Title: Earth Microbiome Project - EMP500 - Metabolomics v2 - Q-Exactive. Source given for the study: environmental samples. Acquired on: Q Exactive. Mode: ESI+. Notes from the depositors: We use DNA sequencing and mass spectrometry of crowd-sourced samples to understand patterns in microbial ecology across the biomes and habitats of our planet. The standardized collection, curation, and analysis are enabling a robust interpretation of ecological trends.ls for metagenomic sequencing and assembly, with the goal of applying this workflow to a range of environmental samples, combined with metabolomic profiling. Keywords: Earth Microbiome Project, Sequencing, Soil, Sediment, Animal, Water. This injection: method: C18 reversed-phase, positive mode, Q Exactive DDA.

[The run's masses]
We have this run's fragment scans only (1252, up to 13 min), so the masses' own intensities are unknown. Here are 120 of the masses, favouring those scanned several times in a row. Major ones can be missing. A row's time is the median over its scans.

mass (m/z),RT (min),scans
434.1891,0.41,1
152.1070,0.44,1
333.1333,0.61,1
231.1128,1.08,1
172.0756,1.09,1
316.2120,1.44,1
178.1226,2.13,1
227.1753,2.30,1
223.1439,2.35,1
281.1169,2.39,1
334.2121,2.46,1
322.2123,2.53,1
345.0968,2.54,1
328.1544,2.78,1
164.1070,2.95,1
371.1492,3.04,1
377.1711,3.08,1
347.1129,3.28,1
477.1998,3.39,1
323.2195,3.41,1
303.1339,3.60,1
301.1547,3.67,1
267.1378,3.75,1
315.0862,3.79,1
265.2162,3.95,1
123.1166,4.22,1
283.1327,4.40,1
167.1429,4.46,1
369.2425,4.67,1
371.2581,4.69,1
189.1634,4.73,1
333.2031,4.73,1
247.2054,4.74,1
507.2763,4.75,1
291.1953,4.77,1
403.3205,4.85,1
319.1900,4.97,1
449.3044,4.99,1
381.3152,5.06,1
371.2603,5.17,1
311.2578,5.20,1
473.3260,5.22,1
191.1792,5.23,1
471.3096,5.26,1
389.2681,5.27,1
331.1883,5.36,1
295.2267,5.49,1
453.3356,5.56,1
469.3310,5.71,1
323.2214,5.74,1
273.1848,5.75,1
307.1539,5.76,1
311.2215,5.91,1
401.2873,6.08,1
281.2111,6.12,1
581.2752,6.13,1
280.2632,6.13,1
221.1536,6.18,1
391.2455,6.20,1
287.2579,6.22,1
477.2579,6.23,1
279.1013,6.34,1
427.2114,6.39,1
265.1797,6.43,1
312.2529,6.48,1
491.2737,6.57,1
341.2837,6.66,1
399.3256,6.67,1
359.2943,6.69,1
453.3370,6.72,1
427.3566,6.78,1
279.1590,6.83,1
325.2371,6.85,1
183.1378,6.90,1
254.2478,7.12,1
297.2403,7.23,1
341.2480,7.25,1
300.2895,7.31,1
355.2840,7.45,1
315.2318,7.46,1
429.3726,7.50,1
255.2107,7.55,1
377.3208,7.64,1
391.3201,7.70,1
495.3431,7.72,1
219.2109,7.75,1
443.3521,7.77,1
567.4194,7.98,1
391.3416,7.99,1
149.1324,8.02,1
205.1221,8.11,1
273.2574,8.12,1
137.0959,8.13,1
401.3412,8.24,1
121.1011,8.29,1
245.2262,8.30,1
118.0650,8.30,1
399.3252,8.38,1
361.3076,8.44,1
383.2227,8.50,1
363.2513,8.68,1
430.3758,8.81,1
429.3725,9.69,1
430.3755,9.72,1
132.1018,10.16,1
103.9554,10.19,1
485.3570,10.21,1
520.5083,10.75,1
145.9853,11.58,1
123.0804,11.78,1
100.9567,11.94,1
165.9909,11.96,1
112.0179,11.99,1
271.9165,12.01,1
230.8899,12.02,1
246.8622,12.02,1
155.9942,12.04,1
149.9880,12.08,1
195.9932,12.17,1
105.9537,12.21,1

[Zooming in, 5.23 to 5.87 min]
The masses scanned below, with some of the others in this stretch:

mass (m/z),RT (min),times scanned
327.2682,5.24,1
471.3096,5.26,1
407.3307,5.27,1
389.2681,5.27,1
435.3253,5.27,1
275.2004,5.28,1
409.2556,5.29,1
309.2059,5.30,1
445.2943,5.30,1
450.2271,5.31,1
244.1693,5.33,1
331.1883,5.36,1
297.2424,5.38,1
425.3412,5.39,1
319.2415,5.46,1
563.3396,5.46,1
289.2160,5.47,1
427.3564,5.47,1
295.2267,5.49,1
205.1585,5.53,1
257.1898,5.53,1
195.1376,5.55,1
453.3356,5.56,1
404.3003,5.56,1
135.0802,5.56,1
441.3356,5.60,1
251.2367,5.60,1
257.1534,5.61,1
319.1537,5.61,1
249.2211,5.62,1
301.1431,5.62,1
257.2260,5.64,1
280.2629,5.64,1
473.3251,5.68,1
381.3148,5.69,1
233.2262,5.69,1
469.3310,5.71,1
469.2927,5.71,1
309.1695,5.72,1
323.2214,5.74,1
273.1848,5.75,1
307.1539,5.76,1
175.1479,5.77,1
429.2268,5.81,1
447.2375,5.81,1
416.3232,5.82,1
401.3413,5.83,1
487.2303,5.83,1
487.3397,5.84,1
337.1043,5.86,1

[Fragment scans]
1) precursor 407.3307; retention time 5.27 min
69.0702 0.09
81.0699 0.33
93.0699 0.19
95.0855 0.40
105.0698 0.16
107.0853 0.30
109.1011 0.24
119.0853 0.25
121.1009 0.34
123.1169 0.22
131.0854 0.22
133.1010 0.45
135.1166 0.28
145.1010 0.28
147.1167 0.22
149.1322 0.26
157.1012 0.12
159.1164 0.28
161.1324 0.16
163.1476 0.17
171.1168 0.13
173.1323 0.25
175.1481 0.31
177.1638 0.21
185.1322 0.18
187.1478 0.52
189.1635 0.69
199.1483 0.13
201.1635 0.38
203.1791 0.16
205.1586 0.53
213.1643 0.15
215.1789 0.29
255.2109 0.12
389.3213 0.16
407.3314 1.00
Composition C29H43O+; not identified further. (p = 0.94). Likely class: Prenol lipids.
Peaks:
- 69.0702 C5H9+
- 81.0699 C6H9+
- 93.0699 C7H9+
- 95.0855 C7H11+
- 105.0698 C8H9+
- 107.0853 C8H11+
- 109.1011 C8H13+
- 119.0853 C9H11+
- 123.1169 C9H15+
- 131.0854 C10H11+
- 149.1322 C11H17+
- 157.1012 C12H13+
- 159.1164 C12H15+
- 161.1324 C12H17+
- 163.1476 C12H19+
- 171.1168 C13H15+
- 173.1323 C13H17+
- 175.1481 C13H19+
- 177.1638 C13H21+
- 185.1322 C14H17+
- 187.1478 C14H19+
- 189.1635 C14H21+
- 199.1483 C15H19+
- 201.1635 C15H21+
- 203.1791 C15H23+
- 205.1586 C14H21O+
- 213.1643 C16H21+
- 215.1789 C16H23+
- 255.2109 C19H27+
- 389.3213 C29H41+ (loss of H2O)
- 407.3314 C29H43O+ (precursor)

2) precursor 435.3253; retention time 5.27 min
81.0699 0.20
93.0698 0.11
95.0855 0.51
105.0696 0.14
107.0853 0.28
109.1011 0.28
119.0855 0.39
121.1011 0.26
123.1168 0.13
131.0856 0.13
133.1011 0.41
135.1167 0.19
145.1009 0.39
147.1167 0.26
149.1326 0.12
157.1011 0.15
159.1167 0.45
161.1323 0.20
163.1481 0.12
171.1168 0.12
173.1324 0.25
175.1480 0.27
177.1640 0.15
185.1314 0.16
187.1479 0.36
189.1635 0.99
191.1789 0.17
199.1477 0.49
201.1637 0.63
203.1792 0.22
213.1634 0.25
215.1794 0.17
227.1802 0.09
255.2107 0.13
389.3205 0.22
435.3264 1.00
Composition C30H43O2+; not identified further. (p = 1.00).
Peaks:
- 81.0699 C6H9+
- 93.0698 C7H9+
- 95.0855 C7H11+
- 105.0696 C8H9+
- 107.0853 C8H11+
- 109.1011 C8H13+
- 119.0855 C9H11+
- 123.1168 C9H15+
- 131.0856 C10H11+
- 149.1326 C11H17+
- 157.1011 C12H13+
- 159.1167 C12H15+
- 161.1323 C12H17+
- 163.1481 C12H19+
- 171.1168 C13H15+
- 173.1324 C13H17+
- 175.1480 C13H19+
- 177.1640 C13H21+
- 187.1479 C14H19+
- 189.1635 C14H21+
- 191.1789 C14H23+
- 199.1477 C15H19+
- 201.1637 C15H21+
- 203.1792 C15H23+
- 213.1634 C16H21+
- 215.1794 C16H23+
- 227.1802 C17H23+
- 255.2107 C19H27+
- 389.3205 C29H41+ (loss of CH2O2)
- 435.3264 C30H43O2+ (precursor)

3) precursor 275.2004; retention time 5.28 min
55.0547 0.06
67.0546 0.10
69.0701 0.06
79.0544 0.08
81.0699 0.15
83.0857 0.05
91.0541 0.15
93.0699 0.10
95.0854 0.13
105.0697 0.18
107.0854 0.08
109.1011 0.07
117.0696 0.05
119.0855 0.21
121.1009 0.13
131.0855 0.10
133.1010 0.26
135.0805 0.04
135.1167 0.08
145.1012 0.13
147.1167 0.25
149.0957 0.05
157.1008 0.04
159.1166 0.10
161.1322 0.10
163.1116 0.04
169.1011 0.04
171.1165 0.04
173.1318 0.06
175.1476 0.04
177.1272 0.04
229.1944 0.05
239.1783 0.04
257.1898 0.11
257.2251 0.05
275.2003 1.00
Composition C18H27O2+; not identified further. (p = 1.00). Likely class: Fatty Acyls.
Peaks:
- 55.0547 C4H7+
- 67.0546 C5H7+
- 69.0701 C5H9+
- 79.0544 C6H7+
- 81.0699 C6H9+
- 83.0857 C6H11+
- 91.0541 C7H7+
- 93.0699 C7H9+
- 95.0854 C7H11+
- 105.0697 C8H9+
- 107.0854 C8H11+
- 109.1011 C8H13+
- 117.0696 C9H9+
- 119.0855 C9H11+
- 131.0855 C10H11+
- 135.0805 C9H11O+
- 149.0957 C10H13O+
- 157.1008 C12H13+
- 159.1166 C12H15+
- 161.1322 C12H17+
- 163.1116 C11H15O+
- 171.1165 C13H15+
- 173.1318 C13H17+
- 175.1476 C13H19+
- 177.1272 C12H17O+ (loss of C6H10O)
- 229.1944 C17H25+ (loss of CH2O2)
- 257.1898 C18H25O+ (loss of H2O)
- 275.2003 C18H27O2+ (precursor)

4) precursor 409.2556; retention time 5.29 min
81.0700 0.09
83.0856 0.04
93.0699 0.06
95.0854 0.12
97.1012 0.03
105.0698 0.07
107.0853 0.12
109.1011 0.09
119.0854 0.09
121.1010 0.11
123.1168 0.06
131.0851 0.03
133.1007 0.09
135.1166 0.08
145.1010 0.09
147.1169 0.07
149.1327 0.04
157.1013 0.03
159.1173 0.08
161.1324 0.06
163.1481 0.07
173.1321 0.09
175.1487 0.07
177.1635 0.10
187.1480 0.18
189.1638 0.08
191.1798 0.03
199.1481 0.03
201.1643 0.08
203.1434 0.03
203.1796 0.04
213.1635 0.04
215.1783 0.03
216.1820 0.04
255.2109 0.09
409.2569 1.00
Composition C21H38NaO6+; not identified further. Another ion of the same compound would help confirm this. (p = 0.90).
Peaks:
- 81.0700 C6H9+
- 83.0856 C6H11+
- 93.0699 C7H9+
- 95.0854 C7H11+
- 97.1012 C7H13+
- 105.0698 C8H9+
- 107.0853 C8H11+
- 109.1011 C8H13+
- 119.0854 C9H11+
- 123.1168 C9H15+
- 131.0851 C10H11+
- 149.1327 C11H17+
- 157.1013 C12H13+
- 159.1173 C12H15+
- 161.1324 C12H17+
- 163.1481 C12H19+
- 173.1321 C13H17+
- 175.1487 C13H19+
- 177.1635 C13H21+
- 187.1480 C14H19+
- 189.1638 C14H21+
- 191.1798 C14H23+
- 199.1481 C15H19+
- 201.1643 C15H21+
- 203.1434 C14H19O+
- 203.1796 C15H23+
- 213.1635 C16H21+
- 215.1783 C16H23+
- 255.2109 C19H27+
- 409.2569 C21H38NaO6+ (precursor)

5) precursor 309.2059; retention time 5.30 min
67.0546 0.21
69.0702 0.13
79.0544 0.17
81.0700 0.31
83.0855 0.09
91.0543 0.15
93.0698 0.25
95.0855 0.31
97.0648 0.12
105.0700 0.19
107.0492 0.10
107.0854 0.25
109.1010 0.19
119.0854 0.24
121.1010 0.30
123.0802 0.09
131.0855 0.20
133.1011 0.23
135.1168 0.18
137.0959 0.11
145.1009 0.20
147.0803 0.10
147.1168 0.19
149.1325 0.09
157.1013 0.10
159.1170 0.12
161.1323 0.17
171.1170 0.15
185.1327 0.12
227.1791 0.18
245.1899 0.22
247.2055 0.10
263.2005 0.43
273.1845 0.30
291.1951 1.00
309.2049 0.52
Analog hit: FA 18:2;O3 | [M+H-2H2O]+ | delta +15.9949 | +O. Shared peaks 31, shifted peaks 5. That gives C18H29O4+. Probably an extra oxygen (hydroxylated or oxidized form); the site is not known. Treat the relationship as a lead only.
Peaks:
- 67.0546 C5H7+
- 69.0702 C5H9+
- 79.0544 C6H7+
- 81.0700 C6H9+
- 83.0855 C6H11+
- 91.0543 C7H7+
- 93.0698 C7H9+
- 95.0855 C7H11+
- 97.0648 C6H9O+
- 105.0700 C8H9+
- 107.0492 C7H7O+
- 107.0854 C8H11+
- 109.1010 C8H13+
- 119.0854 C9H11+
- 123.0802 C8H11O+
- 131.0855 C10H11+
- 137.0959 C9H13O+
- 147.0803 C10H11O+
- 149.1325 C11H17+
- 159.1170 C12H15+
- 161.1323 C12H17+
- 245.1899 C17H25O+ (loss of CH2O2 + H2O)
- 247.2055 C17H27O+ (loss of CH2O3)
- 263.2005 C17H27O2+ (loss of CH2O2)
- 273.1845 C18H25O2+ (loss of 2 H2O)
- 291.1951 C18H27O3+ (loss of H2O)
- 309.2049 C18H29O4+ (precursor)

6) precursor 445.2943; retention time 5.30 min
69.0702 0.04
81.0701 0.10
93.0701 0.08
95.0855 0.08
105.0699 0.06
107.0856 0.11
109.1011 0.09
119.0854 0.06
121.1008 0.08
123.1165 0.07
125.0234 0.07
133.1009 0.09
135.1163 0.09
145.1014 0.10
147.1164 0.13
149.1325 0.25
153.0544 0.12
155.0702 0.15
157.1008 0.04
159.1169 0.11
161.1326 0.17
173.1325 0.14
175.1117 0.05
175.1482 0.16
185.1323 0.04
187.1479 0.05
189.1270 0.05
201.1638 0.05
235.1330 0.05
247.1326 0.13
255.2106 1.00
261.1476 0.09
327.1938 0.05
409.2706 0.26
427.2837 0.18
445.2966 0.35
Level 3: related to the [M+H]+ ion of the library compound, CC(C(=O)Oc1coc(CO)cc1=O)C1CCC2C3C(O)CC4CC(O)CCC4(C)C3CCC12C, with -CO2 (-43.9898 Da). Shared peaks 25, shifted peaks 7. Likely C27H40O5, observed as [M+H]+. The formula is firmer than the structure.
Peaks:
- 81.0701 C6H9+
- 93.0701 C7H9+
- 95.0855 C7H11+
- 105.0699 C8H9+
- 107.0856 C8H11+
- 109.1011 C8H13+
- 119.0854 C9H11+
- 125.0234 C6H5O3+
- 149.1325 C11H17+
- 159.1169 C12H15+
- 161.1326 C12H17+
- 173.1325 C13H17+
- 175.1482 C13H19+
- 187.1479 C14H19+
- 201.1638 C15H21+
- 235.1330 C14H19O3+
- 247.1326 C15H19O3+
- 255.2106 C19H27+
- 261.1476 C16H21O3+
- 427.2837 C27H39O4+ (loss of H2O)
- 445.2966 C27H41O5+ (precursor)

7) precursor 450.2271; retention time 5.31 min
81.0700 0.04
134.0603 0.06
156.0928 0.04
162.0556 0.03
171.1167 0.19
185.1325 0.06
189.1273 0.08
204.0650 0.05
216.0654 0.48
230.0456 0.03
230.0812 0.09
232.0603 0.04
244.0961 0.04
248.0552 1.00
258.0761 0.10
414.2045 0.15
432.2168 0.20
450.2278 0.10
Ion formula probably C27H32NO5+. (p = 0.87).
Peaks:
- 134.0603 C8H8NO+
- 171.1167 C13H15+
- 185.1325 C14H17+
- 189.1273 C13H17O+
- 204.0650 C11H10NO3+
- 216.0654 C12H10NO3+
- 230.0812 C13H12NO3+
- 244.0961 C14H14NO3+
- 248.0552 C12H10NO5+
- 258.0761 C14H12NO4+
- 432.2168 C27H30NO4+ (loss of H2O)
- 450.2278 C27H32NO5+ (precursor)

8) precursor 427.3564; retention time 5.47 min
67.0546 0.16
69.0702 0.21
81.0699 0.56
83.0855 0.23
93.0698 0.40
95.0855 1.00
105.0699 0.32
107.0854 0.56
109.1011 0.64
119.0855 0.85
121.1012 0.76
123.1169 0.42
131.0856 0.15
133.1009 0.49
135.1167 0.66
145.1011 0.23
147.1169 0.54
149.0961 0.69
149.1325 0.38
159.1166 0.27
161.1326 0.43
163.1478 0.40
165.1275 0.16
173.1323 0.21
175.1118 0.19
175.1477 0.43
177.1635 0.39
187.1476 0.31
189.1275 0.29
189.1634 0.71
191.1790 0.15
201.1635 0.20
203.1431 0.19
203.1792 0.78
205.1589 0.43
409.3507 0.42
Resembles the [M+H]+ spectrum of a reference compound (CC(=CCCC(C)C1CCC2(C)C3=CCC4C(C)(C)C(=O)CCC4(C)C3CCC12C)C(=O)O, m/z 455.3520); the precursor differs by -CO. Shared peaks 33, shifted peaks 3. Likely C29H46O2, observed as [M+H]+. The link is tentative.
Peaks:
- 67.0546 C5H7+
- 69.0702 C5H9+
- 81.0699 C6H9+
- 83.0855 C6H11+
- 93.0698 C7H9+
- 95.0855 C7H11+
- 105.0699 C8H9+
- 107.0854 C8H11+
- 109.1011 C8H13+
- 119.0855 C9H11+
- 123.1169 C9H15+
- 131.0856 C10H11+
- 149.0961 C10H13O+
- 149.1325 C11H17+
- 159.1166 C12H15+
- 161.1326 C12H17+
- 163.1478 C12H19+
- 173.1323 C13H17+
- 175.1477 C13H19+
- 177.1635 C13H21+
- 187.1476 C14H19+
- 189.1634 C14H21+
- 201.1635 C15H21+
- 203.1792 C15H23+
- 205.1589 C14H21O+

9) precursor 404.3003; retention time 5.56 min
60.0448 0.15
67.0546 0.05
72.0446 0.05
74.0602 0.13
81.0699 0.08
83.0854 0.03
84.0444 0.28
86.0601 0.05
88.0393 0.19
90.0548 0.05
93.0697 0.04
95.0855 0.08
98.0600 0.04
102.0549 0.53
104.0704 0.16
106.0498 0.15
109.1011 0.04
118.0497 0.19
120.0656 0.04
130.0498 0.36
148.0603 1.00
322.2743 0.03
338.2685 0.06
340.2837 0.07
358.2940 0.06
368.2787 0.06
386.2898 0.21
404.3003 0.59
C21H42NO6+; most likely C21H41NO6 as [M+H]+. No structure assigned. (p = 0.98).
Peaks:
- 60.0448 C2H6NO+
- 67.0546 C5H7+
- 72.0446 C3H6NO+
- 74.0602 C3H8NO+
- 81.0699 C6H9+
- 84.0444 C4H6NO+
- 86.0601 C4H8NO+
- 88.0393 C3H6NO2+
- 90.0548 C3H8NO2+
- 95.0855 C7H11+
- 102.0549 C4H8NO2+
- 104.0704 C4H10NO2+
- 106.0498 C3H8NO3+
- 118.0497 C4H8NO3+
- 130.0498 C5H8NO3+
- 148.0603 C5H10NO4+
- 338.2685 C20H36NO3+
- 340.2837 C20H38NO3+ (loss of CH2O2 + H2O)
- 358.2940 C20H40NO4+ (loss of CH2O2)
- 368.2787 C21H38NO4+ (loss of 2 H2O)
- 386.2898 C21H40NO5+ (loss of H2O)
- 404.3003 C21H42NO6+ (precursor)

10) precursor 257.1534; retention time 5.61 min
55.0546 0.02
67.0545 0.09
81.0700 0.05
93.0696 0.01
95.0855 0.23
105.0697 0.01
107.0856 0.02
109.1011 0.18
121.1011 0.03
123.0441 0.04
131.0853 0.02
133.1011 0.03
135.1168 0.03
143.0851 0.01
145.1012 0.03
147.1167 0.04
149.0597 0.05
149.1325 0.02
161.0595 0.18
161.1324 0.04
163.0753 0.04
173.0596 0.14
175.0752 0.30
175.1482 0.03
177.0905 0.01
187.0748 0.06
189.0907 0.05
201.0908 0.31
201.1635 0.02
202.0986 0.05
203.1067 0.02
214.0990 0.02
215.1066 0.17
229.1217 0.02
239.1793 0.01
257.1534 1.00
Composition C17H21O2+; not identified further. (p = 0.99).
Peaks:
- 55.0546 C4H7+
- 67.0545 C5H7+
- 81.0700 C6H9+
- 93.0696 C7H9+
- 95.0855 C7H11+
- 105.0697 C8H9+
- 107.0856 C8H11+
- 109.1011 C8H13+
- 123.0441 C7H7O2+
- 131.0853 C10H11+
- 143.0851 C11H11+
- 149.0597 C9H9O2+
- 149.1325 C11H17+
- 161.0595 C10H9O2+ (loss of C7H12)
- 161.1324 C12H17+ (loss of C5H4O2)
- 163.0753 C10H11O2+ (loss of C7H10)
- 173.0596 C11H9O2+ (loss of C6H12)
- 175.0752 C11H11O2+ (loss of C6H10)
- 175.1482 C13H19+ (loss of C4H2O2)
- 177.0905 C11H13O2+ (loss of C6H8)
- 187.0748 C12H11O2+ (loss of C5H10)
- 189.0907 C12H13O2+ (loss of C5H8)
- 201.0908 C13H13O2+ (loss of C4H8)
- 201.1635 C15H21+ (loss of C2O2)
- 202.0986 C13H14O2+•
- 203.1067 C13H15O2+ (loss of C4H6)
- 215.1066 C14H15O2+ (loss of C3H6)
- 229.1217 C15H17O2+ (loss of C2H4)
- 257.1534 C17H21O2+ (precursor)

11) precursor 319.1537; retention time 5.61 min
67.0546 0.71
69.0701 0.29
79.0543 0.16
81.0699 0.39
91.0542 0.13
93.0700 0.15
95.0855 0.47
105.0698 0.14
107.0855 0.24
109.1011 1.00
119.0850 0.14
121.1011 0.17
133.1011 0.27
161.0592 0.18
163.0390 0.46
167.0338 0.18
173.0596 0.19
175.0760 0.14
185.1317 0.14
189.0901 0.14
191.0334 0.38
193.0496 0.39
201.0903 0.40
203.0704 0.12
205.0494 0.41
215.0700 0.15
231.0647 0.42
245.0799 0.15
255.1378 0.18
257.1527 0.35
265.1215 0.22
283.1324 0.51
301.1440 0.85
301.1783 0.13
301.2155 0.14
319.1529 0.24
[M+H]+ of C18H22O5; best candidate, uncertain: Zearalenone, CC1CCCC(=O)CCCC=Cc2cc(O)cc(O)c2C(=O)O1. (p = 0.67).
Peaks:
- 67.0546 C5H7+
- 69.0701 C5H9+
- 79.0543 C6H7+
- 81.0699 C6H9+
- 91.0542 C7H7+
- 93.0700 C7H9+
- 95.0855 C7H11+
- 105.0698 C8H9+
- 107.0855 C8H11+
- 109.1011 C8H13+
- 119.0850 C9H11+
- 161.0592 C10H9O2+
- 163.0390 C9H7O3+
- 167.0338 C8H7O4+
- 173.0596 C11H9O2+
- 175.0760 C11H11O2+
- 185.1317 C14H17+
- 189.0901 C12H13O2+
- 191.0334 C10H7O4+
- 193.0496 C10H9O4+
- 201.0903 C13H13O2+
- 203.0704 C12H11O3+
- 205.0494 C11H9O4+
- 215.0700 C13H11O3+
- 231.0647 C13H11O4+ (loss of C5H12O)
- 245.0799 C14H13O4+ (loss of C4H10O)
- 255.1378 C17H19O2+ (loss of CH2O2 + H2O)
- 257.1527 C17H21O2+ (loss of CH2O3)
- 265.1215 C18H17O2+ (loss of 3 H2O)
- 283.1324 C18H19O3+ (loss of 2 H2O)
- 301.1440 C18H21O4+ (loss of H2O)
- 319.1529 C18H23O5+ (precursor)
Ranked candidates for C18H22O5 [M+H]+:
- Zearalenone, CC1CCCC(=O)CCCC=Cc2cc(O)cc(O)c2C(=O)O1 (67%)
- Monocillin IV, CC1CC=CCCCCC(=O)Cc2cc(O)cc(O)c2C(=O)O1 (7%)
- not listed (26%)

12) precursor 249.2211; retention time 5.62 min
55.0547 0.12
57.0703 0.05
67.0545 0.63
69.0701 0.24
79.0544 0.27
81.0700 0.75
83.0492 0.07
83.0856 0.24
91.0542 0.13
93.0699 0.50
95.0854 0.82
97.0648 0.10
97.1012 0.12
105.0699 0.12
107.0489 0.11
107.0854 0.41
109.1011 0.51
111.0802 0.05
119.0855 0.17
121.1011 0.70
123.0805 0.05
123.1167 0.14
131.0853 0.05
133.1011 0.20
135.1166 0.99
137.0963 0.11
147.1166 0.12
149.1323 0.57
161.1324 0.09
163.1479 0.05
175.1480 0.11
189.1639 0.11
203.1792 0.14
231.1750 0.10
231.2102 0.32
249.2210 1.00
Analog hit: FA 18:3;O | [M+H-H2O]+ | delta -27.9949 | -CO. 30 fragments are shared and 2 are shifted. That gives C17H29O+. The scaffold is a hypothesis.
Peaks:
- 55.0547 C4H7+
- 57.0703 C4H9+
- 67.0545 C5H7+
- 69.0701 C5H9+
- 79.0544 C6H7+
- 81.0700 C6H9+
- 83.0856 C6H11+
- 91.0542 C7H7+
- 93.0699 C7H9+
- 95.0854 C7H11+
- 97.0648 C6H9O+
- 97.1012 C7H13+
- 105.0699 C8H9+
- 107.0489 C7H7O+
- 107.0854 C8H11+
- 109.1011 C8H13+
- 111.0802 C7H11O+
- 119.0855 C9H11+
- 123.1167 C9H15+
- 131.0853 C10H11+
- 137.0963 C9H13O+
- 149.1323 C11H17+
- 161.1324 C12H17+ (loss of C5H12O)
- 163.1479 C12H19+ (loss of C5H10O)
- 175.1480 C13H19+ (loss of C4H10O)
- 231.2102 C17H27+ (loss of H2O)
- 249.2210 C17H29O+ (precursor)

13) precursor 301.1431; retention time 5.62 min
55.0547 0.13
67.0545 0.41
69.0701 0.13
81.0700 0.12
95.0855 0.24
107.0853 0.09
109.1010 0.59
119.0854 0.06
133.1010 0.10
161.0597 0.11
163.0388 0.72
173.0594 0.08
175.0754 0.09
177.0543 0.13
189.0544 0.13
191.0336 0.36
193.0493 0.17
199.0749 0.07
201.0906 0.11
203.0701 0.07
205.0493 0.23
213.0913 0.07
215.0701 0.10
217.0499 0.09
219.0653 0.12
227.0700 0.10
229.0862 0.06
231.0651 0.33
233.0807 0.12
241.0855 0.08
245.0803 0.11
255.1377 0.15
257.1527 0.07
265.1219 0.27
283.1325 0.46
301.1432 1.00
Appears at about the same time as scan 11, and the two masses fit one molecule, C18H22O5, as [M+H]+ there and [M+H-H2O]+ here. The ion is then C18H21O4+.
Peaks:
- 55.0547 C4H7+
- 67.0545 C5H7+
- 69.0701 C5H9+
- 81.0700 C6H9+
- 95.0855 C7H11+
- 107.0853 C8H11+
- 109.1010 C8H13+
- 119.0854 C9H11+
- 161.0597 C10H9O2+
- 163.0388 C9H7O3+
- 173.0594 C11H9O2+
- 175.0754 C11H11O2+
- 177.0543 C10H9O3+
- 189.0544 C11H9O3+
- 191.0336 C10H7O4+
- 193.0493 C10H9O4+
- 199.0749 C13H11O2+
- 201.0906 C13H13O2+
- 203.0701 C12H11O3+ (loss of C6H10O)
- 205.0493 C11H9O4+ (loss of C7H12)
- 213.0913 C14H13O2+ (loss of C4H8O2)
- 215.0701 C13H11O3+ (loss of C5H10O)
- 217.0499 C12H9O4+ (loss of C6H12)
- 219.0653 C12H11O4+ (loss of C6H10)
- 227.0700 C14H11O3+ (loss of C4H10O)
- 229.0862 C14H13O3+ (loss of C4H8O)
- 231.0651 C13H11O4+ (loss of C5H10)
- 233.0807 C13H13O4+ (loss of C5H8)
- 241.0855 C15H13O3+ (loss of C3H8O)
- 245.0803 C14H13O4+ (loss of C4H8)
- 255.1377 C17H19O2+ (loss of CH2O2)
- 257.1527 C17H21O2+ (loss of CO2)
- 265.1219 C18H17O2+ (loss of 2 H2O)
- 283.1325 C18H19O3+ (loss of H2O)
- 301.1432 C18H21O4+ (precursor)

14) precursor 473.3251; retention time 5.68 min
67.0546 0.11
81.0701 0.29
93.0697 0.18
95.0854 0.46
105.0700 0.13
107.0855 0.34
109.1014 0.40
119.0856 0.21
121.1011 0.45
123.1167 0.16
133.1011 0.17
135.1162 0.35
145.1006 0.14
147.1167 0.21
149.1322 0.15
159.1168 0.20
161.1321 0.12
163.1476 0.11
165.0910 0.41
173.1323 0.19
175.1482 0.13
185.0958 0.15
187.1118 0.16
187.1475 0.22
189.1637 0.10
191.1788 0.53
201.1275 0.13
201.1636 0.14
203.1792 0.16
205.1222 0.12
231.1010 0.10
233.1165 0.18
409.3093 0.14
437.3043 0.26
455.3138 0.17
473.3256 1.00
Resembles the [M+H]+ spectrum of Platanic acid (CC(=O)C1CCC2(C(=O)O)CCC3(C)C(CCC4C5(C)CCC(O)C(C)(C)C5CCC43C)C12, m/z 459.3469); the precursor differs by +O -H2. 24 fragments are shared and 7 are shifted. Ion C29H45O5+, neutral C29H44O5. Treat the relationship as a lead only.
Peaks:
- 81.0701 C6H9+
- 93.0697 C7H9+
- 95.0854 C7H11+
- 105.0700 C8H9+
- 107.0855 C8H11+
- 109.1014 C8H13+
- 119.0856 C9H11+
- 123.1167 C9H15+
- 149.1322 C11H17+
- 159.1168 C12H15+
- 161.1321 C12H17+
- 163.1476 C12H19+
- 173.1323 C13H17+
- 175.1482 C13H19+
- 185.0958 C13H13O+
- 187.1118 C13H15O+
- 187.1475 C14H19+
- 189.1637 C14H21+
- 191.1788 C14H23+
- 201.1275 C14H17O+
- 201.1636 C15H21+
- 203.1792 C15H23+
- 205.1222 C13H17O2+
- 233.1165 C14H17O3+
- 409.3093 C28H41O2+ (loss of CH2O2 + H2O)
- 437.3043 C29H41O3+ (loss of 2 H2O)
- 473.3256 C29H45O5+ (precursor)

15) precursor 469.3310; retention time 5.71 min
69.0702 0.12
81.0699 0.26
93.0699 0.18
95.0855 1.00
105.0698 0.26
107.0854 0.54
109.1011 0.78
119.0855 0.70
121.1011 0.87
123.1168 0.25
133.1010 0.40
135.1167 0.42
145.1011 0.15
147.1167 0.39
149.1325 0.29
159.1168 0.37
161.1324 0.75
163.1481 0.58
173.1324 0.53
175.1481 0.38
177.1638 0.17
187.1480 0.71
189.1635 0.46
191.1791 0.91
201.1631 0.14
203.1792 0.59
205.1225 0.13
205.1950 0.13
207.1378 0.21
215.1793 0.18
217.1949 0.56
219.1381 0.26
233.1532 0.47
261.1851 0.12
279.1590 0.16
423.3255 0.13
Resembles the [M+H-H2O]+ spectrum of 3-O-acetyl-11-hydroxy-beta-boswellic acid (CC(=O)OC1CCC2(C)C(CCC3(C)C2C(O)C=C2C4C(C)C(C)CCC4(C)CCC23C)C1(C)C(=O)O, m/z 497.3625); the precursor differs by -C2H4. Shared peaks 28, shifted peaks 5. That gives C30H45O4+. The formula is firmer than the structure.
Peaks:
- 81.0699 C6H9+
- 93.0699 C7H9+
- 95.0855 C7H11+
- 105.0698 C8H9+
- 107.0854 C8H11+
- 109.1011 C8H13+
- 119.0855 C9H11+
- 123.1168 C9H15+
- 149.1325 C11H17+
- 159.1168 C12H15+
- 161.1324 C12H17+
- 163.1481 C12H19+
- 173.1324 C13H17+
- 175.1481 C13H19+
- 177.1638 C13H21+
- 187.1480 C14H19+
- 189.1635 C14H21+
- 191.1791 C14H23+
- 201.1631 C15H21+
- 203.1792 C15H23+
- 205.1225 C13H17O2+
- 205.1950 C15H25+
- 207.1378 C13H19O2+
- 217.1949 C16H25+
- 219.1381 C14H19O2+
- 233.1532 C15H21O2+

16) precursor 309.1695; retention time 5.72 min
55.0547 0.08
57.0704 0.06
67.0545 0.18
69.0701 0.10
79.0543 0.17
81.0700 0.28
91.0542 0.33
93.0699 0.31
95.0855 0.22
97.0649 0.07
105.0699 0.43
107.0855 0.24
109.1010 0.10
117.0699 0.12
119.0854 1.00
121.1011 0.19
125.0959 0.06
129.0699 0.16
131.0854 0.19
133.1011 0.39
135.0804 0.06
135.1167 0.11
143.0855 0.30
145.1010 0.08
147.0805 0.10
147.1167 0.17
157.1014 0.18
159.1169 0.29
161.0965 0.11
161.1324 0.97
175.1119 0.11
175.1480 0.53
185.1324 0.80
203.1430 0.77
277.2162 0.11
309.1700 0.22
Composition C17H25O5+; not identified further. (p = 0.99).
Peaks:
- 55.0547 C4H7+
- 57.0704 C4H9+
- 67.0545 C5H7+
- 69.0701 C5H9+
- 79.0543 C6H7+
- 81.0700 C6H9+
- 91.0542 C7H7+
- 93.0699 C7H9+
- 95.0855 C7H11+
- 97.0649 C6H9O+
- 105.0699 C8H9+
- 107.0855 C8H11+
- 109.1010 C8H13+
- 117.0699 C9H9+
- 119.0854 C9H11+
- 125.0959 C8H13O+
- 129.0699 C10H9+
- 131.0854 C10H11+
- 135.0804 C9H11O+
- 143.0855 C11H11+
- 147.0805 C10H11O+
- 157.1014 C12H13+
- 159.1169 C12H15+
- 161.0965 C11H13O+
- 161.1324 C12H17+
- 175.1119 C12H15O+
- 175.1480 C13H19+
- 185.1324 C14H17+
- 203.1430 C14H19O+
- 309.1700 C17H25O5+ (precursor)

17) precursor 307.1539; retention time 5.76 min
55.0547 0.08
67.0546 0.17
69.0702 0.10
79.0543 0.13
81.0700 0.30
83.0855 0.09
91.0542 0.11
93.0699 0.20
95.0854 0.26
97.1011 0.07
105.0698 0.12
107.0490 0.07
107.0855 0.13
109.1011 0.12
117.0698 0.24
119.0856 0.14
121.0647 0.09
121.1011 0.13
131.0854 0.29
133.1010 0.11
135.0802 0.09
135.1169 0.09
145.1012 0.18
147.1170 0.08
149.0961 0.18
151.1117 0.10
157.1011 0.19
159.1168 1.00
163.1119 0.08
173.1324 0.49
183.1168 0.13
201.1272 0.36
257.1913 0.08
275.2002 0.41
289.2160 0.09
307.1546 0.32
Composition C17H23O5+; not identified further. (p = 0.99).
Peaks:
- 55.0547 C4H7+
- 67.0546 C5H7+
- 69.0702 C5H9+
- 79.0543 C6H7+
- 81.0700 C6H9+
- 83.0855 C6H11+
- 91.0542 C7H7+
- 93.0699 C7H9+
- 95.0854 C7H11+
- 97.1011 C7H13+
- 105.0698 C8H9+
- 107.0490 C7H7O+
- 107.0855 C8H11+
- 109.1011 C8H13+
- 117.0698 C9H9+
- 119.0856 C9H11+
- 121.0647 C8H9O+
- 131.0854 C10H11+
- 135.0802 C9H11O+
- 149.0961 C10H13O+
- 151.1117 C10H15O+
- 157.1011 C12H13+
- 159.1168 C12H15+
- 163.1119 C11H15O+
- 173.1324 C13H17+
- 183.1168 C14H15+
- 201.1272 C14H17O+
- 307.1546 C17H23O5+ (precursor)

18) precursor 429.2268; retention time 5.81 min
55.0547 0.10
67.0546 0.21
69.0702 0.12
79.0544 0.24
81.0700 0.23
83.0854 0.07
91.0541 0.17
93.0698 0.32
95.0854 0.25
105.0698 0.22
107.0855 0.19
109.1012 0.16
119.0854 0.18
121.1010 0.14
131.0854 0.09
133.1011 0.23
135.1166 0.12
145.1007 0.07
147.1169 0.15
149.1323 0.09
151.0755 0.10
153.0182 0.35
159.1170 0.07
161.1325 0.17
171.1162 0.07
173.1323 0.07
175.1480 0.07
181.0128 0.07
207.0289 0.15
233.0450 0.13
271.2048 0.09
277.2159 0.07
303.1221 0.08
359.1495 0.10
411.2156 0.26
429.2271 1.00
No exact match. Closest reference: FA 18:4 ([M+H]+ 277.2162), shifted by +152.0110 (+C7H4O4). 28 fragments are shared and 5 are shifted. So [M+H]+ of C25H32O6. Probably a galloyl group added; the site is not known. The formula is firmer than the structure.
Peaks:
- 55.0547 C4H7+
- 67.0546 C5H7+
- 69.0702 C5H9+
- 79.0544 C6H7+
- 81.0700 C6H9+
- 83.0854 C6H11+
- 91.0541 C7H7+
- 93.0698 C7H9+
- 95.0854 C7H11+
- 105.0698 C8H9+
- 107.0855 C8H11+
- 109.1012 C8H13+
- 119.0854 C9H11+
- 131.0854 C10H11+
- 149.1323 C11H17+
- 161.1325 C12H17+
- 171.1162 C13H15+
- 175.1480 C13H19+
- 233.0450 C12H9O5+
- 277.2159 C18H29O2+
- 303.1221 C17H19O5+
- 359.1495 C20H23O6+ (loss of C5H10)
- 411.2156 C25H31O5+ (loss of H2O)
- 429.2271 C25H33O6+ (precursor)

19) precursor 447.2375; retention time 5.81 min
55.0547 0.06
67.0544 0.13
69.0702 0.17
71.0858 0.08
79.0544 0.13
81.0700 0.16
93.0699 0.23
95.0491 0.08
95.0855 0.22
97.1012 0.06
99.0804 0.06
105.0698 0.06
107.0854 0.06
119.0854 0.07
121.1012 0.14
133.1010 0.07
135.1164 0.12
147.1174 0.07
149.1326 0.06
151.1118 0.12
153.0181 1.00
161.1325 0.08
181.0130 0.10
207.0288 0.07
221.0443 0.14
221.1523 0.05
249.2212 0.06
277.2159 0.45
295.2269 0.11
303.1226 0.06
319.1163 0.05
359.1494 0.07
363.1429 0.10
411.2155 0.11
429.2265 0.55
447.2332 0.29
Composition C25H35O7+; not identified further. (p = 0.98).
Peaks:
- 55.0547 C4H7+
- 67.0544 C5H7+
- 69.0702 C5H9+
- 71.0858 C5H11+
- 79.0544 C6H7+
- 81.0700 C6H9+
- 93.0699 C7H9+
- 95.0491 C6H7O+
- 95.0855 C7H11+
- 97.1012 C7H13+
- 99.0804 C6H11O+
- 105.0698 C8H9+
- 107.0854 C8H11+
- 119.0854 C9H11+
- 149.1326 C11H17+
- 151.1118 C10H15O+
- 153.0181 C7H5O4+
- 161.1325 C12H17+
- 181.0130 C8H5O5+
- 207.0288 C10H7O5+
- 221.0443 C11H9O5+
- 249.2212 C17H29O+
- 277.2159 C18H29O2+
- 295.2269 C18H31O3+
- 303.1226 C17H19O5+
- 359.1494 C20H23O6+ (loss of C5H12O)
- 363.1429 C19H23O7+ (loss of C6H12)
- 411.2155 C25H31O5+ (loss of 2 H2O)
- 429.2265 C25H33O6+ (loss of H2O)
- 447.2332 C25H35O7+ (precursor)

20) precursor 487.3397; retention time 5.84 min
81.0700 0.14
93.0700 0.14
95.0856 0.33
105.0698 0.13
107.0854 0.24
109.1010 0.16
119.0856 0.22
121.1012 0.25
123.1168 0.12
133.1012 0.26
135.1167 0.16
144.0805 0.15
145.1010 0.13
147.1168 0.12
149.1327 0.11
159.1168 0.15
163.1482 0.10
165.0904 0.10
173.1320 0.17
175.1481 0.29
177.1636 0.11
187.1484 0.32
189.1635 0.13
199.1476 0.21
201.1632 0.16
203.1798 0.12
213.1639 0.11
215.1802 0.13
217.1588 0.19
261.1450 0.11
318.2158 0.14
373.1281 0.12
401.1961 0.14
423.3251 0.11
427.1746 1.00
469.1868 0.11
Composition C30H47O5+; not identified further. This scan alone may not settle the call. (p = 0.97).
Peaks:
- 81.0700 C6H9+
- 93.0700 C7H9+
- 95.0856 C7H11+
- 105.0698 C8H9+
- 107.0854 C8H11+
- 109.1010 C8H13+
- 119.0856 C9H11+
- 123.1168 C9H15+
- 149.1327 C11H17+
- 159.1168 C12H15+
- 163.1482 C12H19+
- 165.0904 C10H13O2+
- 173.1320 C13H17+
- 175.1481 C13H19+
- 177.1636 C13H21+
- 187.1484 C14H19+
- 189.1635 C14H21+
- 199.1476 C15H19+
- 201.1632 C15H21+
- 203.1798 C15H23+
- 213.1639 C16H21+
- 215.1802 C16H23+
- 217.1588 C15H21O+
- 423.3251 C29H43O2+ (loss of CH2O2 + H2O)

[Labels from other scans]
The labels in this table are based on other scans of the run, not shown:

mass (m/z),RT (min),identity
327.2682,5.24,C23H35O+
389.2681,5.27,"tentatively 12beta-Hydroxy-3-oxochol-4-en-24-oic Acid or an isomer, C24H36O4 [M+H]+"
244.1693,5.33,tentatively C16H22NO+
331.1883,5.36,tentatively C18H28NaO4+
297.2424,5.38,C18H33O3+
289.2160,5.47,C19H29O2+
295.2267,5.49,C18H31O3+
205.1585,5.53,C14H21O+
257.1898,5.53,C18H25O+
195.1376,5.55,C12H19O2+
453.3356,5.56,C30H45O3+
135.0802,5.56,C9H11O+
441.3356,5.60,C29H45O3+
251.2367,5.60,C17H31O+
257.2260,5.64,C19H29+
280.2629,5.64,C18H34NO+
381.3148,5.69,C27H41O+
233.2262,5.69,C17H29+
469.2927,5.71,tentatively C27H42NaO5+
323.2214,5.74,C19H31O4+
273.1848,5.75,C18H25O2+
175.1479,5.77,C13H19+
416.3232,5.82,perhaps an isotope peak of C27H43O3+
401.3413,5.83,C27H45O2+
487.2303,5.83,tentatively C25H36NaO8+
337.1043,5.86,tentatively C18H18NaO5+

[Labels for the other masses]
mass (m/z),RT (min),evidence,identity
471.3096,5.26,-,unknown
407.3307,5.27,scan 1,C29H43O+
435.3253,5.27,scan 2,C30H43O2+
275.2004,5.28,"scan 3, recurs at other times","C18H27O2+ (perhaps background, or a peak's tail)"
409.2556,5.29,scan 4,probably C21H38NaO6+
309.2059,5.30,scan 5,C18H29O4+
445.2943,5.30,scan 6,probably C27H40O5 [M+H]+
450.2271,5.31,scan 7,tentatively C27H32NO5+
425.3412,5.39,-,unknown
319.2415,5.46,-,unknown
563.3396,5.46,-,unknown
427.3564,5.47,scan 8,probably C29H46O2 [M+H]+
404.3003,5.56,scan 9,probably C21H41NO6 [M+H]+
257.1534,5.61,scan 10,C17H21O2+
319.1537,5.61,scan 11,"tentatively Zearalenone, C18H22O5 [M+H]+"
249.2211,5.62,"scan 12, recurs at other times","C17H29O+ (perhaps background, or a peak's tail)"
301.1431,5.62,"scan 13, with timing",probably [M+H-H2O]+ of the molecule that gives 319.1537 (tentatively Zearalenone)
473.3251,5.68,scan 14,probably C29H44O5 [M+H]+
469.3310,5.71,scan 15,C30H45O4+
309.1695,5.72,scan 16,C17H25O5+
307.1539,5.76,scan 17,C17H23O5+
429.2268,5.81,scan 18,probably C25H32O6 [M+H]+
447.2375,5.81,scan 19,C25H35O7+
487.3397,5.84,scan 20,probably C30H47O5+

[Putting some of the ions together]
- At 5.61 min, 2 masses probably come from one molecule, tentatively Zearalenone (C18H22O5): 319.1537 [M+H]+ and 301.1431 [M+H-H2O]+.